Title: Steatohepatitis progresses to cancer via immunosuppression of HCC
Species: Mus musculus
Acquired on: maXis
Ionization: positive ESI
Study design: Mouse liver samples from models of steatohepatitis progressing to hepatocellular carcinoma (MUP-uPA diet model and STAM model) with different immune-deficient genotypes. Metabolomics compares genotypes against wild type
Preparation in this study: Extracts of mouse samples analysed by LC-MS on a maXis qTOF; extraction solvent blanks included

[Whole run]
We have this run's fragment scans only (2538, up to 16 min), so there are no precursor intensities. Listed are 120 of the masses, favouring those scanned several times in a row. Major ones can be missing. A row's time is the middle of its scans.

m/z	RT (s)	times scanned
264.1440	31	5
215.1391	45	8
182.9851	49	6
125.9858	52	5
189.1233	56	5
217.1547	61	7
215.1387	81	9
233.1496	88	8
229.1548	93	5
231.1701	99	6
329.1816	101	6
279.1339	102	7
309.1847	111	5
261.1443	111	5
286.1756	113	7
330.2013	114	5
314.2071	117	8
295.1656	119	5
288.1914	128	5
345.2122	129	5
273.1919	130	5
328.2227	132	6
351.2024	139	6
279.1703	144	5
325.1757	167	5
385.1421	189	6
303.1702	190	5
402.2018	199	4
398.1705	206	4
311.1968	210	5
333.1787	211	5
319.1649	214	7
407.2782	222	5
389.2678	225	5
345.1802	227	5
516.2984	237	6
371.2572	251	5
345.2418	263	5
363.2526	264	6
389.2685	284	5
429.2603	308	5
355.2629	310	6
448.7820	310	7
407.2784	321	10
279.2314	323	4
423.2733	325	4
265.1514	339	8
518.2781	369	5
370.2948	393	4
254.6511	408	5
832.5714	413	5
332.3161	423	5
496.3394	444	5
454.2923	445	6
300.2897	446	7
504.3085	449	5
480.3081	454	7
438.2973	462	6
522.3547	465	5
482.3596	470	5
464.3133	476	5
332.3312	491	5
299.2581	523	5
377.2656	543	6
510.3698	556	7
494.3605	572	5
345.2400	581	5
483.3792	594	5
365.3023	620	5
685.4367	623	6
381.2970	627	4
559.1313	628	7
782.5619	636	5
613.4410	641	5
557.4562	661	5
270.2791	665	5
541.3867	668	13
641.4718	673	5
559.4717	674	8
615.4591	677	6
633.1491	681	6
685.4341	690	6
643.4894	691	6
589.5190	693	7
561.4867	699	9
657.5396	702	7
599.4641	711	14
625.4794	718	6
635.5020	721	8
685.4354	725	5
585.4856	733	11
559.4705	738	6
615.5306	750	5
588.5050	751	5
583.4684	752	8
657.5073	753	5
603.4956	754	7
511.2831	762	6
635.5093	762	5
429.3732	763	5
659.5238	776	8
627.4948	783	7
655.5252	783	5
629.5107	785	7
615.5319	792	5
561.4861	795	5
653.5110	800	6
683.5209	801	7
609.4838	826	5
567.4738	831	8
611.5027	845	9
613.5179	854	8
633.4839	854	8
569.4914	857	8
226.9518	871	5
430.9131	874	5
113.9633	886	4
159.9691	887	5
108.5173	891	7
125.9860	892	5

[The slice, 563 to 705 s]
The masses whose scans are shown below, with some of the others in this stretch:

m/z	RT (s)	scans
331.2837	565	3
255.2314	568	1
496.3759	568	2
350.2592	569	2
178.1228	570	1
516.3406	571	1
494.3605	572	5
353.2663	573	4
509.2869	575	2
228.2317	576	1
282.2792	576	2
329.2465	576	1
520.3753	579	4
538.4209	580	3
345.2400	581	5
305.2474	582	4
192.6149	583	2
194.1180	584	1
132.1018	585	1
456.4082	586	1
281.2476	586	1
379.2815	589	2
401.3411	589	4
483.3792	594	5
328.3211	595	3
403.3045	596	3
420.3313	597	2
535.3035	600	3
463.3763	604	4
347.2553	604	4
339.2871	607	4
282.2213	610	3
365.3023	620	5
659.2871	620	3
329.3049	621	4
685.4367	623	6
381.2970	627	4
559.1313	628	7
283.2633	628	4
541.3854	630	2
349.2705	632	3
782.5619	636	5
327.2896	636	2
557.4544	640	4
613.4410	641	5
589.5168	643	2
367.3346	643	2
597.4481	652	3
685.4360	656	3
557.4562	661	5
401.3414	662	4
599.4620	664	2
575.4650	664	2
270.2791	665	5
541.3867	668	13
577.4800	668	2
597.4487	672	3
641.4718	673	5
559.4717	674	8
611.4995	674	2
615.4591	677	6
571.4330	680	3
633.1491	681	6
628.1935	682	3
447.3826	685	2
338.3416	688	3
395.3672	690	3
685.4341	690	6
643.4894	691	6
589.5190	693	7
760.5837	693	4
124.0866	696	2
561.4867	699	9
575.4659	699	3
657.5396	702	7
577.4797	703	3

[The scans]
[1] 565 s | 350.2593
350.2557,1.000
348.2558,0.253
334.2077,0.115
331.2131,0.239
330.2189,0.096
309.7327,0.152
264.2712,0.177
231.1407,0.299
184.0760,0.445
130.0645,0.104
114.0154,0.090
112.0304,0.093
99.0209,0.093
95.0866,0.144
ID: Small ions: 130.0645 C9H8N+. Possible markers: 130.0645 (indole methylene). No formula scored well. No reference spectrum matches.

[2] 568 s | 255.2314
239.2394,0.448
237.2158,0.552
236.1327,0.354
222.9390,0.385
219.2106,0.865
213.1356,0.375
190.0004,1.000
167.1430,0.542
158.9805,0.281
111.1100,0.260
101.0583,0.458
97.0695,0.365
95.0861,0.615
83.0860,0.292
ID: The ion is C16H31O2+. Much of the strong signal is not assigned to this ion.

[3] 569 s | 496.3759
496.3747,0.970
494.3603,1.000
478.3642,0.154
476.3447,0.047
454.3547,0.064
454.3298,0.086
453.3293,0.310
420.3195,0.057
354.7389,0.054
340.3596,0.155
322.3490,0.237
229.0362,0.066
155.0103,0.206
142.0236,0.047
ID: Tentative composition C25H55NO6P+. A better scan would help confirm this.

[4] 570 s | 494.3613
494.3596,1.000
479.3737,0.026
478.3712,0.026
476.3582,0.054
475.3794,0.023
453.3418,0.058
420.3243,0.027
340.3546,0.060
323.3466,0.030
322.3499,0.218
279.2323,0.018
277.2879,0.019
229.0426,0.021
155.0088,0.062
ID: Tentative composition C25H53NO6P+.

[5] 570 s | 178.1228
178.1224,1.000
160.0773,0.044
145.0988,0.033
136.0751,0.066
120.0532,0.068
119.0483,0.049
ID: The ion is C11H16NO+. A better scan would help confirm this.

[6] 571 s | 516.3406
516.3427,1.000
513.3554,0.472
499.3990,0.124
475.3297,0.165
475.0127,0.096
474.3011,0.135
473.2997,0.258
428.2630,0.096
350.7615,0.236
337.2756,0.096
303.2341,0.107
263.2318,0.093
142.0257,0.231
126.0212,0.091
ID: Tentative composition C25H52NNaO6P+. A better scan would help confirm this.

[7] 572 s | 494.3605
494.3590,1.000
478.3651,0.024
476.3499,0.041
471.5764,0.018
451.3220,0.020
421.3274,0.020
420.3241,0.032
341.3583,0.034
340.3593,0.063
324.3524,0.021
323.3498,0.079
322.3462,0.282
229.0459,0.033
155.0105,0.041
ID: Tentatively the lipid LPE O-20:1 (C25H52NO6P, [M+H]+). A better scan would help confirm this.
Assigned peaks: 494.3590: C25H53NO6P+ precursor; 476.3499: C25H51NO5P+; 322.3462: C22H44N+; 155.0105: C3H8O5P+

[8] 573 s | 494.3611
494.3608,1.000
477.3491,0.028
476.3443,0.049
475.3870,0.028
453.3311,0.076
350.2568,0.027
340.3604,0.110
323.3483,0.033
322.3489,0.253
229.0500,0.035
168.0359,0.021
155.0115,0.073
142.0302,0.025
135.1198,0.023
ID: Tentative composition C25H53NO6P+.

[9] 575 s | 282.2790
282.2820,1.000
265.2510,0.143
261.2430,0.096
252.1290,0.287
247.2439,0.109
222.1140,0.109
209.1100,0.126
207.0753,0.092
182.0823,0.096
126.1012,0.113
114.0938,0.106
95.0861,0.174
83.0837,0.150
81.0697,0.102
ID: Neutral losses: NH3 to 265.2510. Small ions: 81.0697 C6H9+. No formula scored well. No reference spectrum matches.

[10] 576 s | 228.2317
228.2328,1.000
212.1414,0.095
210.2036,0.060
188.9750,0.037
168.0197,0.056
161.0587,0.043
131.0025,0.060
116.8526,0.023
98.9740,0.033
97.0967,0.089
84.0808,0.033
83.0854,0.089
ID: The ion is C14H30NO+. A better scan would help confirm this.

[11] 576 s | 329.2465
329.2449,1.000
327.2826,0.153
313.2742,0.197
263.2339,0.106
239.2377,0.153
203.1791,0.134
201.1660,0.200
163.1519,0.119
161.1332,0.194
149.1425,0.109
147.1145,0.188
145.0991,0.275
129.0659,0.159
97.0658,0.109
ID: The ion is C22H33O2+. A better scan would help confirm this. Much of the strong signal is not assigned to this ion.

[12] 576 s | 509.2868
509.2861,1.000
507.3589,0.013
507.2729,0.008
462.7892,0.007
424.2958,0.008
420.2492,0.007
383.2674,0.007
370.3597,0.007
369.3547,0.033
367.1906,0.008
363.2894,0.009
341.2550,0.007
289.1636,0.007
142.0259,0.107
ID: Tentative composition C29H42NaO6+. A better scan would help confirm this.
Assigned peaks: 509.2861: C29H42NaO6+ precursor; 367.1906: C23H27O4+; 363.2894: C23H39O3+; 289.1636: C14H25O6+; 142.0259: C6H6O4+•

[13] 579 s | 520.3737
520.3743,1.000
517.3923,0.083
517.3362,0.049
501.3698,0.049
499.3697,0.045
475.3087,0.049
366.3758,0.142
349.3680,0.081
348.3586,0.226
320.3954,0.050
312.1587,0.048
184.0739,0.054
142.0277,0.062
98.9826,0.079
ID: Tentative composition C27H55NO6P+. A better scan would help confirm this.

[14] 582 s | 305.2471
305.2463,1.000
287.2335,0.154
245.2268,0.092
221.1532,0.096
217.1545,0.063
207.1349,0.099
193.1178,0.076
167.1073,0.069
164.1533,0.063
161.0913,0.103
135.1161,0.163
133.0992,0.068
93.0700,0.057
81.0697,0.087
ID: The ion is C20H33O2+.

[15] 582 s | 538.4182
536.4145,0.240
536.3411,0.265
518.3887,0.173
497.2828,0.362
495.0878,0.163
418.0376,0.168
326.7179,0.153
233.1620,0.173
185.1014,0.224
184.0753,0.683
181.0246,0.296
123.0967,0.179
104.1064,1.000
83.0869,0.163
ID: Small ions: 104.1064 C5H14NO+. Possible markers: 104.1064 (choline). No formula scored well. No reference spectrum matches.

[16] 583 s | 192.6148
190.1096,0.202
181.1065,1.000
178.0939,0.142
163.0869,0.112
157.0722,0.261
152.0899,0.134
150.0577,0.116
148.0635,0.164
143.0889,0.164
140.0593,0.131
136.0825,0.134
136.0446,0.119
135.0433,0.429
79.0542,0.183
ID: No formula scored well. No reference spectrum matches.

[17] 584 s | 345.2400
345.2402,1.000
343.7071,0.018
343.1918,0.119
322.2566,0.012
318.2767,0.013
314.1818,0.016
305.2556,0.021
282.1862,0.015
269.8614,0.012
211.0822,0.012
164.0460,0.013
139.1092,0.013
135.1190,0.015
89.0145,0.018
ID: The ion is C20H34NaO3+. This ion alone may not settle the call.

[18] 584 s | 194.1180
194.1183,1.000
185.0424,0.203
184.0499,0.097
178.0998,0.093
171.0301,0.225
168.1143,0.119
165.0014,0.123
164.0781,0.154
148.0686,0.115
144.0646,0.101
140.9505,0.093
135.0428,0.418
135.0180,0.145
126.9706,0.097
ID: Tentative composition C11H16NO2+. A better scan would help confirm this.

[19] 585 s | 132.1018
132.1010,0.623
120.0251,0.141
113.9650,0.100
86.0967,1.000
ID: Tentatively Leucine, CC(C)CC(N)C(=O)O or a related isomer (C6H13NO2, [M+H]+). Class: Carboxylic acids and derivatives.
Assigned peaks: 132.1010: C6H14NO2+ precursor; 86.0967: C5H12N+

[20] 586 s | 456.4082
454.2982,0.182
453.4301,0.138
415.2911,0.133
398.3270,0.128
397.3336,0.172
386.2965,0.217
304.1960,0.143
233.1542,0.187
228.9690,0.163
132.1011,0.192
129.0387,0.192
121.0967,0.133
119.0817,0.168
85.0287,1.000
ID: Neutral losses: C3H9N to 397.3336. Small ions: 132.1011 C6H14NO2+, 121.0967 C4H13N2O2+, 119.0817 C4H11N2O2+, 85.0287 C4H5O2+. No formula scored well. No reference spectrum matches.

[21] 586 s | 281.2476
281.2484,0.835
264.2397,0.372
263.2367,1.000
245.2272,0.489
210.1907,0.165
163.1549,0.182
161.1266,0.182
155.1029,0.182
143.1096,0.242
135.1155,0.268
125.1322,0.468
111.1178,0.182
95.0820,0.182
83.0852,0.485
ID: The ion is C18H33O2+.

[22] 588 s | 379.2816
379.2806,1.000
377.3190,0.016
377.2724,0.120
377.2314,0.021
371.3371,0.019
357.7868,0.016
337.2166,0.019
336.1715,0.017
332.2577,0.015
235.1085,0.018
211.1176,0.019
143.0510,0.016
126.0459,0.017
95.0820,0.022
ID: Tentative composition C21H40NaO4+. Possibly formed in the source.

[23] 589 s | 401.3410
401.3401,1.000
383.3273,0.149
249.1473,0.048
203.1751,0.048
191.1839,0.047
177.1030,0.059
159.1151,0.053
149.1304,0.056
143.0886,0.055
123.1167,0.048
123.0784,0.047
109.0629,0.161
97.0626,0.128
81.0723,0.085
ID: Tentative composition C27H45O2+.

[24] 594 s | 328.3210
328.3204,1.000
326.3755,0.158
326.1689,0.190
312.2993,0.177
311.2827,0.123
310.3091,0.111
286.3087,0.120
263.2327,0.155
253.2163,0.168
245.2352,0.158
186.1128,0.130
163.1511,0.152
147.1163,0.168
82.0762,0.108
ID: Tentative composition C20H42NO2+.

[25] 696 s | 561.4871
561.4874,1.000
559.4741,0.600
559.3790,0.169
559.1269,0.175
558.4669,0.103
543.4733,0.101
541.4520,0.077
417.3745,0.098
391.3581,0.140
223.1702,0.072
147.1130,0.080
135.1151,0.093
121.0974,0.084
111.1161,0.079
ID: Tentative composition C36H65O4+.

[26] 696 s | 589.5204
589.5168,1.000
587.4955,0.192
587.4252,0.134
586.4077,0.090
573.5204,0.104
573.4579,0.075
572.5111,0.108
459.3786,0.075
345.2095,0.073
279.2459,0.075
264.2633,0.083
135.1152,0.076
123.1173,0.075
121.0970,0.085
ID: Tentative composition C38H69O4+. A better scan would help confirm this.

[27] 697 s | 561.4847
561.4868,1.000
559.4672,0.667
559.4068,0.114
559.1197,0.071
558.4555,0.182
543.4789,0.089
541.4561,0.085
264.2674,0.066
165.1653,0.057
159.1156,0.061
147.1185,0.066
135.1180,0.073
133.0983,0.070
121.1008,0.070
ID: Tentative composition C36H65O4+. A better scan would help confirm this.

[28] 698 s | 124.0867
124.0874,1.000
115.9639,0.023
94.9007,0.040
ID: The ion is C6H10N3+. A better scan would help confirm this.

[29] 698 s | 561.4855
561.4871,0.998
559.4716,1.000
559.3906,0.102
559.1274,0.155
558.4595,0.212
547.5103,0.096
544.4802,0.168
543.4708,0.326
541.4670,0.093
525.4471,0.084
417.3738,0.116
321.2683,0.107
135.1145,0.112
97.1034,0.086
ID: Tentative composition C36H65O4+. A better scan would help confirm this.

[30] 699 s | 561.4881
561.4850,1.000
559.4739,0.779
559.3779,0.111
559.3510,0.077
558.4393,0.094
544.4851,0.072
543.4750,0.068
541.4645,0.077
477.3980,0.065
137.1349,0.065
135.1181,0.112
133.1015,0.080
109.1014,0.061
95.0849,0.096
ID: Tentative composition C36H65O4+. A better scan would help confirm this.

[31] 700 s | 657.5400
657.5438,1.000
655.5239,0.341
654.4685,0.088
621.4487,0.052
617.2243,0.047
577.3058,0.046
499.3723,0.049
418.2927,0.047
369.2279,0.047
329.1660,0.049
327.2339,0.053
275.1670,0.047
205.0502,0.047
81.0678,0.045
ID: Tentative composition C40H74NaO5+. A better scan would help confirm this.

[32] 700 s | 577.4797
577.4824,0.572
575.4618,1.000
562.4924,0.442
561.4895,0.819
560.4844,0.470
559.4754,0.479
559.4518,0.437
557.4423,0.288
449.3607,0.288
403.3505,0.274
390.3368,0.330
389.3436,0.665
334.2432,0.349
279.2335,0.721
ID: Tentative composition C36H65O5+. A better scan would help confirm this.

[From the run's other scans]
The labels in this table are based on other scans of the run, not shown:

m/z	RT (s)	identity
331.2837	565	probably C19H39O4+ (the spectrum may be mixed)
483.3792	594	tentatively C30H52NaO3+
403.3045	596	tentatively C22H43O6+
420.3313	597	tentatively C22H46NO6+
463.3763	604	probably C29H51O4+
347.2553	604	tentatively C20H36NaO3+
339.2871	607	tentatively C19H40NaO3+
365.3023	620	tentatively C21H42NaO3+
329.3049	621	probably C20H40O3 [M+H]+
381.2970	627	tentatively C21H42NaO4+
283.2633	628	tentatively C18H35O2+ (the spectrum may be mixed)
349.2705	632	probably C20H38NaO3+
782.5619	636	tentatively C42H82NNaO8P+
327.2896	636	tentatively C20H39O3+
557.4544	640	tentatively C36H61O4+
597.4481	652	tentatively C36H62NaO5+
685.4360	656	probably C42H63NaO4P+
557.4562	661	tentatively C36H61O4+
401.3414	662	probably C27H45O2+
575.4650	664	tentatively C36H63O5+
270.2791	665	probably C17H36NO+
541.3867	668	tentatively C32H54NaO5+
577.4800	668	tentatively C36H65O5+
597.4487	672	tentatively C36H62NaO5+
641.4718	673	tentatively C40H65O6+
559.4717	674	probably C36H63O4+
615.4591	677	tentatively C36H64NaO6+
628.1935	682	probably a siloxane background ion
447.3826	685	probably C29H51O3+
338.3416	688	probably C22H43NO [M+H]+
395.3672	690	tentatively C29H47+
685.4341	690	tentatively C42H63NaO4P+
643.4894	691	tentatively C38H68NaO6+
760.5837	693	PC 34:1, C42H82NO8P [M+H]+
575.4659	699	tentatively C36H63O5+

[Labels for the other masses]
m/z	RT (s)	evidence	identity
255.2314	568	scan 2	probably C16H31O2+ (the spectrum may be mixed)
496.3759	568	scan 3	tentatively C25H55NO6P+
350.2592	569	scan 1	unknown
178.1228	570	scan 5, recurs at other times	probably C11H16NO+ (perhaps background, or a peak's tail)
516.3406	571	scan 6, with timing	probably [M+Na]+ of the molecule that gives 494.3605 (tentatively LPE O-20:1)
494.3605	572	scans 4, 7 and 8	tentatively LPE O-20:1, C25H52NO6P [M+H]+
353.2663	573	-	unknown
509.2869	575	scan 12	tentatively C29H42NaO6+
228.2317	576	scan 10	probably C14H30NO+
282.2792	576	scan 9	unknown
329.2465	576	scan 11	probably C22H33O2+ (the spectrum may be mixed)
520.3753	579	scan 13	tentatively C27H55NO6P+
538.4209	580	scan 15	unknown
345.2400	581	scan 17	probably C20H34NaO3+
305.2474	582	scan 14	probably C20H33O2+
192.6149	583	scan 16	unknown
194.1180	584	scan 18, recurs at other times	tentatively C11H16NO2+ (perhaps background, or a peak's tail)
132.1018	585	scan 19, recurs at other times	tentatively Leucine or an isomer, C6H13NO2 [M+H]+ (perhaps background, or a peak's tail)
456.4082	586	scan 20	unknown
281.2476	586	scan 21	probably C18H33O2+
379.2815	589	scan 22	tentatively C21H40NaO4+
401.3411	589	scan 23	tentatively C27H45O2+
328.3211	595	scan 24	tentatively C20H42NO2+
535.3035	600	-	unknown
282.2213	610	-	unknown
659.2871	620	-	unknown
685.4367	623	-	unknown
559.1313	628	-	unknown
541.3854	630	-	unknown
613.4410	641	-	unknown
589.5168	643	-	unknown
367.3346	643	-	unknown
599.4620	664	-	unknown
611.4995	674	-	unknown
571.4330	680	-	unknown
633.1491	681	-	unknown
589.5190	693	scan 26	tentatively C38H69O4+
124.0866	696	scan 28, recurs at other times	probably C6H10N3+ (perhaps background, or a peak's tail)
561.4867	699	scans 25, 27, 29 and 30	tentatively C36H65O4+
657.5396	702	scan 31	tentatively C40H74NaO5+
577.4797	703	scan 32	tentatively C36H65O5+

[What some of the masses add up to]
- At 572 s, 2 masses probably come from one molecule, tentatively LPE O-20:1 (C25H52NO6P): 494.3605 [M+H]+ and 516.3406 [M+Na]+.